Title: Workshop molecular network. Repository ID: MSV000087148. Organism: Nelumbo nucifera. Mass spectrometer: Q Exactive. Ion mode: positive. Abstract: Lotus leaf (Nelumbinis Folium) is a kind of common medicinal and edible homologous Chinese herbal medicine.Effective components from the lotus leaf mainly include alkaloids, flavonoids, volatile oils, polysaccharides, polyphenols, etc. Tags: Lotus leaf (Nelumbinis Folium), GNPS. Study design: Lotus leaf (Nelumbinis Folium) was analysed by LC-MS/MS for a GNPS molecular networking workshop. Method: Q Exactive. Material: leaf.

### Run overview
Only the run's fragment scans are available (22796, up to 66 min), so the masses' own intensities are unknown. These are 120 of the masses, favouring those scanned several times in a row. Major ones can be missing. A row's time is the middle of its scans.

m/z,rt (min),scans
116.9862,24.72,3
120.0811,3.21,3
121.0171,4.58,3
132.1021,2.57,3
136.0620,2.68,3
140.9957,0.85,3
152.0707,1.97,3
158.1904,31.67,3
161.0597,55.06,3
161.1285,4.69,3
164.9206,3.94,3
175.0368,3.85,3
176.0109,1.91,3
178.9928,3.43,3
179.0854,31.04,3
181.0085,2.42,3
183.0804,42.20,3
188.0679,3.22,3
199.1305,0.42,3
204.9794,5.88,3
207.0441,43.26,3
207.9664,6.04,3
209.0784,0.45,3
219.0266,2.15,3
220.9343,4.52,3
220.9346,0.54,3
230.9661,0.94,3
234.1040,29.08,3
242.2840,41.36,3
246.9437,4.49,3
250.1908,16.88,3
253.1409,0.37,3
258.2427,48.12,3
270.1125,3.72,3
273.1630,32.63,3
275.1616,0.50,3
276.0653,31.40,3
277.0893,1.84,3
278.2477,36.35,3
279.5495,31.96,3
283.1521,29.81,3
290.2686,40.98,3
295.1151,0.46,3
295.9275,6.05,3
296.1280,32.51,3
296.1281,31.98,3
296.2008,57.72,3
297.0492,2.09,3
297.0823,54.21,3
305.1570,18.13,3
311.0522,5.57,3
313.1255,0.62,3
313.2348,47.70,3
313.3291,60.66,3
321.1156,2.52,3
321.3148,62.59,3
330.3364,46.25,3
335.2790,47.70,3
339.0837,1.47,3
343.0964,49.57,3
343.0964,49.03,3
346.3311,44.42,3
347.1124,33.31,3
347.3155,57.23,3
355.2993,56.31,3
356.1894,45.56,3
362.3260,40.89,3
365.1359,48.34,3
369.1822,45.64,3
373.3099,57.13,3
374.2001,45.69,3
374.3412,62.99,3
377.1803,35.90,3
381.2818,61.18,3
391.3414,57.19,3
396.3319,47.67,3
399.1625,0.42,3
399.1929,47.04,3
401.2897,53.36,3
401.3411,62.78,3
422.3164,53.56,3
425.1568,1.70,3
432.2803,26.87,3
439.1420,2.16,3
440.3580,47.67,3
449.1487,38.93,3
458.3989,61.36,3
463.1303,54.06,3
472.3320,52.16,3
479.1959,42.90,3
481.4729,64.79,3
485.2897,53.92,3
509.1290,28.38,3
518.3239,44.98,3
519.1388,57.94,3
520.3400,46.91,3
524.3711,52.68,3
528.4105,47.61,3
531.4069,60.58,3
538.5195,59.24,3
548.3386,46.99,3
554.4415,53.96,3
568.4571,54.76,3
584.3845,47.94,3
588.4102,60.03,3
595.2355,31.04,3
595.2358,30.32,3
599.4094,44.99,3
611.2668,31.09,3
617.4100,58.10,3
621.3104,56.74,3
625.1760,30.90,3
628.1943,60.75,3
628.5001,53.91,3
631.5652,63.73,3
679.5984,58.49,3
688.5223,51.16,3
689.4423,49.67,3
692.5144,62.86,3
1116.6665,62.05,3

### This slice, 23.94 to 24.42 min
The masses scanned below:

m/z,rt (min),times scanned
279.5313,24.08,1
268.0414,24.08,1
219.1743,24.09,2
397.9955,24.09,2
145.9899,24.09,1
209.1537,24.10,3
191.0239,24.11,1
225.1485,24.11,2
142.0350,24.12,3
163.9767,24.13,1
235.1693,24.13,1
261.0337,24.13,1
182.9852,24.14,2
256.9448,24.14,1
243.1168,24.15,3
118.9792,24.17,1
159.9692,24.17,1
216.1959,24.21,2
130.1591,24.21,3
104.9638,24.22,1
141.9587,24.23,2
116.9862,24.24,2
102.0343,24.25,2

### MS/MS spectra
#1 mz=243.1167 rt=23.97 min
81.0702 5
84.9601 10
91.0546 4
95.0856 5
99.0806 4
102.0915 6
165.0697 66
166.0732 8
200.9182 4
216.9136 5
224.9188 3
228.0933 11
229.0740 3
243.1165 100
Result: [M+H-H2O]+ of C19H16O; best candidate, uncertain: Triphenylmethanol, OC(c1ccccc1)(c1ccccc1)c1ccccc1. (p = 0.55).
Chance of each structure:
  Triphenylmethanol, OC(c1ccccc1)(c1ccccc1)c1ccccc1 as [M+H-H2O]+: 0.55
  9-phenyl-9H-fluorene, c1ccc(C2c3ccccc3-c3ccccc32)cc1 as [M+H]+: 0.03
  not listed: 0.42
Peak formulas, by exact mass:
  91.0546 C7H7+ (C12H8 lost)
  165.0697 C13H9+ (C6H6 lost)
  228.0933 C18H12+•
  243.1165 precursor

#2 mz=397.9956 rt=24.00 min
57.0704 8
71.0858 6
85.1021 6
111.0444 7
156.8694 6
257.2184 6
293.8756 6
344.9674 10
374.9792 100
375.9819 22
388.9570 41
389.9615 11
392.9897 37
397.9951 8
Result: Reads as inorganic or metal-containing ion. (p = 0.80)

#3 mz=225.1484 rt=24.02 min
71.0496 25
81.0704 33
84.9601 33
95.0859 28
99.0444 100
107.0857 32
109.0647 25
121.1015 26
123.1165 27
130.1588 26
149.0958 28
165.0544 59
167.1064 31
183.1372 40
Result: Mass differences fit C2H2O to 183.1372. Low-mass fragments fit 149.0958 C10H13O+, 123.1165 C9H15+, 121.1015 C9H13+, 109.0647 C7H9O+, 107.0857 C8H11+, 99.0444 C5H7O2+, 95.0859 C7H11+, 81.0704 C6H9+, 71.0496 C4H7O+.

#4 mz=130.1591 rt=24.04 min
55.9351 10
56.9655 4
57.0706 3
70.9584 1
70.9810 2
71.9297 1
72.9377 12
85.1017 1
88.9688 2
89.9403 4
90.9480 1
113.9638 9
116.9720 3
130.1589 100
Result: Best ion formula, uncertain: C8H20N+.

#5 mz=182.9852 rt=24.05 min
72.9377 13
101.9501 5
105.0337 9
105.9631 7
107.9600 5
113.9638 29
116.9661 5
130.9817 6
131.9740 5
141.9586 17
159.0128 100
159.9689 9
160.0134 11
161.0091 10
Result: Reads as inorganic or metal-containing ion. (p = 0.80)

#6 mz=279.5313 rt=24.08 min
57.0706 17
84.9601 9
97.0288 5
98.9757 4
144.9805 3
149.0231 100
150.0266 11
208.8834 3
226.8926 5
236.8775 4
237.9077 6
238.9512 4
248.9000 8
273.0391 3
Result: Unassigned.

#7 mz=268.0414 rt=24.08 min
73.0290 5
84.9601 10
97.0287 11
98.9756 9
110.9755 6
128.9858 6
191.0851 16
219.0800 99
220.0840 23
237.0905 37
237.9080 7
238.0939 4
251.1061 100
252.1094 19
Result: Probably not a sample metabolite as such: calcium adduct ion, CaC11H15NO2Cl+. (p = 0.60)

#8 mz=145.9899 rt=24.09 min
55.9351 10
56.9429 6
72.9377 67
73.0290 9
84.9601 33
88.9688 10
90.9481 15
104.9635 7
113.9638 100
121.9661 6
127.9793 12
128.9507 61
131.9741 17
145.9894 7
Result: Reads as inorganic or metal-containing ion. (p = 0.80)

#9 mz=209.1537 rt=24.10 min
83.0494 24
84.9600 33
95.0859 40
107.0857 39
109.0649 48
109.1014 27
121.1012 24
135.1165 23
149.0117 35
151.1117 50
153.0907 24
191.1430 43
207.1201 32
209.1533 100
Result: Ion formula C13H21O2+; adduct and structure open. (p = 1.00).
Peak formulas, by exact mass:
  83.0494 C5H7O+ (C8H14O lost)
  95.0859 C7H11+ (C6H10O2 lost)
  107.0857 C8H11+ (C5H10O2 lost)
  109.0649 C7H9O+ (C6H12O lost)
  109.1014 C8H13+ (C5H8O2 lost)
  121.1012 C9H13+ (C4H8O2 lost)
  135.1165 C10H15+ (C3H6O2 lost)
  151.1117 C10H15O+ (C3H6O lost)
  153.0907 C9H13O2+ (C4H8 lost)
  191.1430 C13H19O+ (H2O lost)
  209.1533 precursor

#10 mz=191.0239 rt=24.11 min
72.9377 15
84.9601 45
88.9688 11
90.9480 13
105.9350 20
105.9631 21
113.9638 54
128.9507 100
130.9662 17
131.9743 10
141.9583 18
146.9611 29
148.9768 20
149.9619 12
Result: Reads as inorganic or metal-containing ion. (p = 0.80)

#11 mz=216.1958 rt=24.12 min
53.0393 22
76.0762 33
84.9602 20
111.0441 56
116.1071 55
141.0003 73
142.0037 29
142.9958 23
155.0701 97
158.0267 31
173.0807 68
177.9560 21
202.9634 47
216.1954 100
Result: Best ion formula, uncertain: C12H26NO2+. Some main peaks are unassigned, so the spectrum may be mixed.

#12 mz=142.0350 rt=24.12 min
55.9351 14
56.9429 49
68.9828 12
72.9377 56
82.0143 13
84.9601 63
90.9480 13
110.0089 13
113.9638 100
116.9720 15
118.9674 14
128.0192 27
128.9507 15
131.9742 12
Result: Mass differences fit CH4O to 110.0089, C2H4O2 to 82.0143.

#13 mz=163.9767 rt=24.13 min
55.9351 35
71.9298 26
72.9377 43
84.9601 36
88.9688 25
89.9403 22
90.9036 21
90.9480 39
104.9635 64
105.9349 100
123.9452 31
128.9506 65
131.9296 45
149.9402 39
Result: Reads as inorganic or metal-containing ion. (p = 0.80)

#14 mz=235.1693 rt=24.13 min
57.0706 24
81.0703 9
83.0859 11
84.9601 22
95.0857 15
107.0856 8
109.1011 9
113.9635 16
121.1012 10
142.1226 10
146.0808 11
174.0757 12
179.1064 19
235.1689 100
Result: Ion formula C15H23O2+; adduct and structure open. (p = 0.99).
Peak formulas, by exact mass:
  57.0706 C4H9+ (C11H14O2 lost)
  81.0703 C6H9+ (C9H14O2 lost)
  83.0859 C6H11+ (C9H12O2 lost)
  95.0857 C7H11+ (C8H12O2 lost)
  107.0856 C8H11+ (C7H12O2 lost)
  109.1011 C8H13+ (C7H10O2 lost)
  121.1012 C9H13+ (C6H10O2 lost)
  179.1064 C11H15O2+ (C4H8 lost)
  235.1689 precursor

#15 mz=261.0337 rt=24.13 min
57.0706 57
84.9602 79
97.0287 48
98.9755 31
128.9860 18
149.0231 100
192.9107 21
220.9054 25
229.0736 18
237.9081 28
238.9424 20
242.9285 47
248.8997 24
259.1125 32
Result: Low-mass fragments fit 149.0231 C8H5O3+. Commonly read as 149.0231 (phthalate), though other structures fit.

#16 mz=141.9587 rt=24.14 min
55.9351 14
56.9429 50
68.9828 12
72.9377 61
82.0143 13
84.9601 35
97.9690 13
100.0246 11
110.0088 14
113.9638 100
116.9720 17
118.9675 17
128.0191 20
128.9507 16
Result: Reads as inorganic or metal-containing ion. (p = 0.80)

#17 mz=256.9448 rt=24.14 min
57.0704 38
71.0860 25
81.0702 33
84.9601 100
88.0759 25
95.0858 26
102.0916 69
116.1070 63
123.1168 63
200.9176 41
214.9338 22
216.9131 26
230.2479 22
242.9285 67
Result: Mass differences fit C2H2O to 214.9338.

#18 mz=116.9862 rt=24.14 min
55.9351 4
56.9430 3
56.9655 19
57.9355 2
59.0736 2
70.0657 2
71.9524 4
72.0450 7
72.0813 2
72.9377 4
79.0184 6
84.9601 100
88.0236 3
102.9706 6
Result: Reads as inorganic or metal-containing ion. (p = 0.80)

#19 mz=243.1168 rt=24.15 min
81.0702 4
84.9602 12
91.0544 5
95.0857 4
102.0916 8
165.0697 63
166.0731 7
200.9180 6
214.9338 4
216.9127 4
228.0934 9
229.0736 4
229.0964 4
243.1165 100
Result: [M+H-H2O]+ of C19H16O; best candidate, uncertain: Triphenylmethanol, OC(c1ccccc1)(c1ccccc1)c1ccccc1. (p = 0.55).
Chance of each structure:
  Triphenylmethanol, OC(c1ccccc1)(c1ccccc1)c1ccccc1 as [M+H-H2O]+: 0.55
  9-phenyl-9H-fluorene, c1ccc(C2c3ccccc3-c3ccccc32)cc1 as [M+H]+: 0.03
  not listed: 0.42
Peak formulas, by exact mass:
  91.0544 C7H7+ (C12H8 lost)
  165.0697 C13H9+ (C6H6 lost)
  228.0934 C18H12+•
  243.1165 precursor

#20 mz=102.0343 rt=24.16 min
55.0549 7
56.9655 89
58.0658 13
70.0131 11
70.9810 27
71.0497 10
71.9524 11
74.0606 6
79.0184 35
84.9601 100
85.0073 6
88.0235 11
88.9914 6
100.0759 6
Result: No confident match or formula.

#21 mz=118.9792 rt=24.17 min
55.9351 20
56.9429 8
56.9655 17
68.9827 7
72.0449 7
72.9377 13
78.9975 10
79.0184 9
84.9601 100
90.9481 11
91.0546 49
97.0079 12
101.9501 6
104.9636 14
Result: Reads as inorganic or metal-containing ion. A better scan would help confirm this. (p = 0.78)

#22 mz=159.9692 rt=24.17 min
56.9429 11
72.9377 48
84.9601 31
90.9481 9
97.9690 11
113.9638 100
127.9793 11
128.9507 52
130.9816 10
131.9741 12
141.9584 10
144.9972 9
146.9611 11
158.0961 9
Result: Reads as inorganic or metal-containing ion. (p = 0.80)

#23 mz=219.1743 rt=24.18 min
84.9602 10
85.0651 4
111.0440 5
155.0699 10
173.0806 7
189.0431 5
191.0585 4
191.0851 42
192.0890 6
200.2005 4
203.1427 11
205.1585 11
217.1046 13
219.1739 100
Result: Best ion formula, uncertain: C15H23O+.

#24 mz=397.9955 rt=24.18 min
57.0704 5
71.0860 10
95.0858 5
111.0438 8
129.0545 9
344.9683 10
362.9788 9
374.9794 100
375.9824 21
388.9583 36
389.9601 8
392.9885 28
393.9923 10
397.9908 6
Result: Reads as inorganic or metal-containing ion. (p = 0.80)

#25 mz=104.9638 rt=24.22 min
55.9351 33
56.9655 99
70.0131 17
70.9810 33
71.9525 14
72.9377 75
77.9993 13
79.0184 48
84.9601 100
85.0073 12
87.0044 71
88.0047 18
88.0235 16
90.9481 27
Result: Mass differences fit CH4O to 72.9377.

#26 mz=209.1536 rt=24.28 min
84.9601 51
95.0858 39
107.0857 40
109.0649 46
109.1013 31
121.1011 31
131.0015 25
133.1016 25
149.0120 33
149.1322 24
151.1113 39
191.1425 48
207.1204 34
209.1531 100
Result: C13H21O2+; most likely C13H20O2 as [M+H]+. No structure assigned. (p = 0.93).
Chance of each structure for C13H20O2 [M+H]+:
  CC(=O)C=CC12OC1(C)CCCC2(C)C: 0.15
  not listed: 0.85
Peak formulas, by exact mass:
  95.0858 C7H11+ (C6H10O2 lost)
  107.0857 C8H11+ (C5H10O2 lost)
  109.0649 C7H9O+ (C6H12O lost)
  109.1013 C8H13+ (C5H8O2 lost)
  121.1011 C9H13+ (C4H8O2 lost)
  133.1016 C10H13+ (C3H8O2 lost)
  149.1322 C11H17+ (C2H4O2 lost)
  151.1113 C10H15O+ (C3H6O lost)
  191.1425 C13H19O+ (H2O lost)
  209.1531 precursor

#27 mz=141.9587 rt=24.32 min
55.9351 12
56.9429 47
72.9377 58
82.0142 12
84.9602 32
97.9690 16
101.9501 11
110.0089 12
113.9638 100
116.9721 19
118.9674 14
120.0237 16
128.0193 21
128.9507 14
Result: Reads as inorganic or metal-containing ion. (p = 0.80)

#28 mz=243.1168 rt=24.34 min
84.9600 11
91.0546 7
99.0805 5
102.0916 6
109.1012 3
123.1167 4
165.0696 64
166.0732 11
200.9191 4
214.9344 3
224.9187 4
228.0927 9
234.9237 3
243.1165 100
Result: [M+H-H2O]+ of C19H16O; best candidate, uncertain: Triphenylmethanol, OC(c1ccccc1)(c1ccccc1)c1ccccc1. (p = 0.54).
Chance of each structure:
  Triphenylmethanol, OC(c1ccccc1)(c1ccccc1)c1ccccc1 as [M+H-H2O]+: 0.54
  9-phenyl-9H-fluorene, c1ccc(C2c3ccccc3-c3ccccc32)cc1 as [M+H]+: 0.03
  not listed: 0.43
Peak formulas, by exact mass:
  91.0546 C7H7+ (C12H8 lost)
  165.0696 C13H9+ (C6H6 lost)
  228.0927 C18H12+•
  243.1165 precursor

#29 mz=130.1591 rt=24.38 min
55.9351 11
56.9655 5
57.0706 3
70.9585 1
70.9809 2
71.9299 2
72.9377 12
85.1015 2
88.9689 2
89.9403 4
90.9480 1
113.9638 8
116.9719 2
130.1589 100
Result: Best ion formula, uncertain: C8H20N+.

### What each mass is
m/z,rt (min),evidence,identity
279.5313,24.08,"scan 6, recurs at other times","unknown (perhaps background, or a peak's tail)"
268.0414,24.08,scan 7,probably a calcium adduct ion
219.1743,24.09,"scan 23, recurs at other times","tentatively C15H23O+ (perhaps background, or a peak's tail)"
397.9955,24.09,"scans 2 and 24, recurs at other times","probably an inorganic or metal-containing ion (perhaps background, or a peak's tail)"
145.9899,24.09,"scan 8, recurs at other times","probably an inorganic or metal-containing ion (perhaps background, or a peak's tail)"
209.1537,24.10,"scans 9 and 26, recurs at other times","probably C13H20O2 [M+H]+ (perhaps background, or a peak's tail)"
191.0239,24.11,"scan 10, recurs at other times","probably an inorganic or metal-containing ion (perhaps background, or a peak's tail)"
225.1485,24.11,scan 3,unknown
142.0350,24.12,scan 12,unknown
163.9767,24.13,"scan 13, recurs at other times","probably an inorganic or metal-containing ion (perhaps background, or a peak's tail)"
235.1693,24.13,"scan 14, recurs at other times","C15H23O2+ (perhaps background, or a peak's tail)"
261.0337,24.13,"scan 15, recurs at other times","unknown (perhaps background, or a peak's tail)"
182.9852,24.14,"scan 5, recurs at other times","probably an inorganic or metal-containing ion (perhaps background, or a peak's tail)"
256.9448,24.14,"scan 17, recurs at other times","unknown (perhaps background, or a peak's tail)"
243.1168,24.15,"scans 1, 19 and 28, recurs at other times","tentatively Triphenylmethanol, C19H16O [M+H-H2O]+ (perhaps background, or a peak's tail)"
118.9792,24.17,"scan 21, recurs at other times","probably an inorganic or metal-containing ion (perhaps background, or a peak's tail)"
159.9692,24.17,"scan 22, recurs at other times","probably an inorganic or metal-containing ion (perhaps background, or a peak's tail)"
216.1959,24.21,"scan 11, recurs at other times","tentatively C12H26NO2+ (the spectrum may be mixed) (perhaps background, or a peak's tail)"
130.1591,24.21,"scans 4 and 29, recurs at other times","tentatively C8H20N+ (perhaps background, or a peak's tail)"
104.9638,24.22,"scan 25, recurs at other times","unknown (perhaps background, or a peak's tail)"
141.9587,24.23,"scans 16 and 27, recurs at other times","probably an inorganic or metal-containing ion (perhaps background, or a peak's tail)"
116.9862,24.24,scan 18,probably an inorganic or metal-containing ion
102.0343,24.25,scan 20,unknown